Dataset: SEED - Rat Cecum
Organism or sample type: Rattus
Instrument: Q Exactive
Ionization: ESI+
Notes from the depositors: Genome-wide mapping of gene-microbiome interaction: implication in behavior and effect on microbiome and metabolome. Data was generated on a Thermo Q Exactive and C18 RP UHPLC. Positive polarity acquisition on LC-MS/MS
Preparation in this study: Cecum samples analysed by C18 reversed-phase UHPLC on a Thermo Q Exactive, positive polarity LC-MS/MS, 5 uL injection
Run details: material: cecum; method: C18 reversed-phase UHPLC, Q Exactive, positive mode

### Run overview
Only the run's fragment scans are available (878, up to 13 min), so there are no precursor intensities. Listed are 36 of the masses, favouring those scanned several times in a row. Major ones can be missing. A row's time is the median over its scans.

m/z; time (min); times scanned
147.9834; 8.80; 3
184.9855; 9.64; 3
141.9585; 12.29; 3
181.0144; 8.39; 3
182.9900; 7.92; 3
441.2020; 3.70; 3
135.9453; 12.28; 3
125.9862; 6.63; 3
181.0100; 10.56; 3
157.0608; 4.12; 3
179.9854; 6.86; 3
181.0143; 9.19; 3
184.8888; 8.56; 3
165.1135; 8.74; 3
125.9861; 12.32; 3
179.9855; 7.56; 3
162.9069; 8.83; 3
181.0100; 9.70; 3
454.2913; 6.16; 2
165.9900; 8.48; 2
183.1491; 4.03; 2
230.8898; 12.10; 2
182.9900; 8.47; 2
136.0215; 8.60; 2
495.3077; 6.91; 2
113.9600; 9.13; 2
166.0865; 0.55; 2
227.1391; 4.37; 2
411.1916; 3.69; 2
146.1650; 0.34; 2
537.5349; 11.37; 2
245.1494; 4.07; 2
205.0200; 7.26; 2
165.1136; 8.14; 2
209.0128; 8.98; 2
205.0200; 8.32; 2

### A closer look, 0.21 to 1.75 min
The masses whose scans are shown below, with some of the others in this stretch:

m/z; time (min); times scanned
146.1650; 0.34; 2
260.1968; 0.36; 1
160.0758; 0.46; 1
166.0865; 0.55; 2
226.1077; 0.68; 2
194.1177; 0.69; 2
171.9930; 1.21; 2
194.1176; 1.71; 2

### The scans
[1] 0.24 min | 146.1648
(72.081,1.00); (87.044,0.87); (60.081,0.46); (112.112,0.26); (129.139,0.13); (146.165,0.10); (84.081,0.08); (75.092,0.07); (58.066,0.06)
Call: spermidine, NCCCCNCCCN; C7H19N3, [M+H]+. No standard was run. Confidence 0.94. Class: Organonitrogen compounds.
Candidates for C7H19N3 [M+H]+, with the chance of each:
- spermidine, NCCCCNCCCN (0.94)
- something else (0.06)

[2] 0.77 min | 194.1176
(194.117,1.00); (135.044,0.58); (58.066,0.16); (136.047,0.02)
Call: C11H16NO2+; most likely C11H15NO2 as [M+H]+. No structure assigned. Confidence 0.91.
Candidates for C11H15NO2 [M+H]+, with the chance of each:
- 1,3-Benzodioxolylbutanamine, CCC(N)Cc1ccc2c(c1)OCO2 (0.19)
- 3-[[ethyl(methyl)amino]methyl]benzoic acid, CCN(C)Cc1cccc(C(=O)O)c1 (0.04)
- something else (0.77)

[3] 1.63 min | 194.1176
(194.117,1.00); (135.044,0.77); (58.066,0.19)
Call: Fragment formulas: 135.044 C8H7O2+, 58.066 C3H8N+. C11H16NO2+; most likely C11H15NO2 as [M+H]+. No structure assigned. Confidence 0.93.
Candidates for C11H15NO2 [M+H]+, with the chance of each:
- 1,3-Benzodioxolylbutanamine, CCC(N)Cc1ccc2c(c1)OCO2 (0.10)
- CNC(C)Cc1cccc(C(=O)O)c1 (in silico) (0.06)
- 3-[[ethyl(methyl)amino]methyl]benzoic acid, CCN(C)Cc1cccc(C(=O)O)c1 (0.05)
- something else (0.79)

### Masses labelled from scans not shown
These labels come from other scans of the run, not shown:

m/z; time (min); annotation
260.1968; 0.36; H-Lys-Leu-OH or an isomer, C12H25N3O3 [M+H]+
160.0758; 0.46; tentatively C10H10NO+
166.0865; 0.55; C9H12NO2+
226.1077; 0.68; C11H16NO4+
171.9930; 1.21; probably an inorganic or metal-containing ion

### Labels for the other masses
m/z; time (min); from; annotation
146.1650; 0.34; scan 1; spermidine, C7H19N3 [M+H]+
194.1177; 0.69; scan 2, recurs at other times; probably C11H15NO2 [M+H]+ (perhaps background, or a peak's tail)
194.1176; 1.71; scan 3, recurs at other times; probably C11H15NO2 [M+H]+ (perhaps background, or a peak's tail)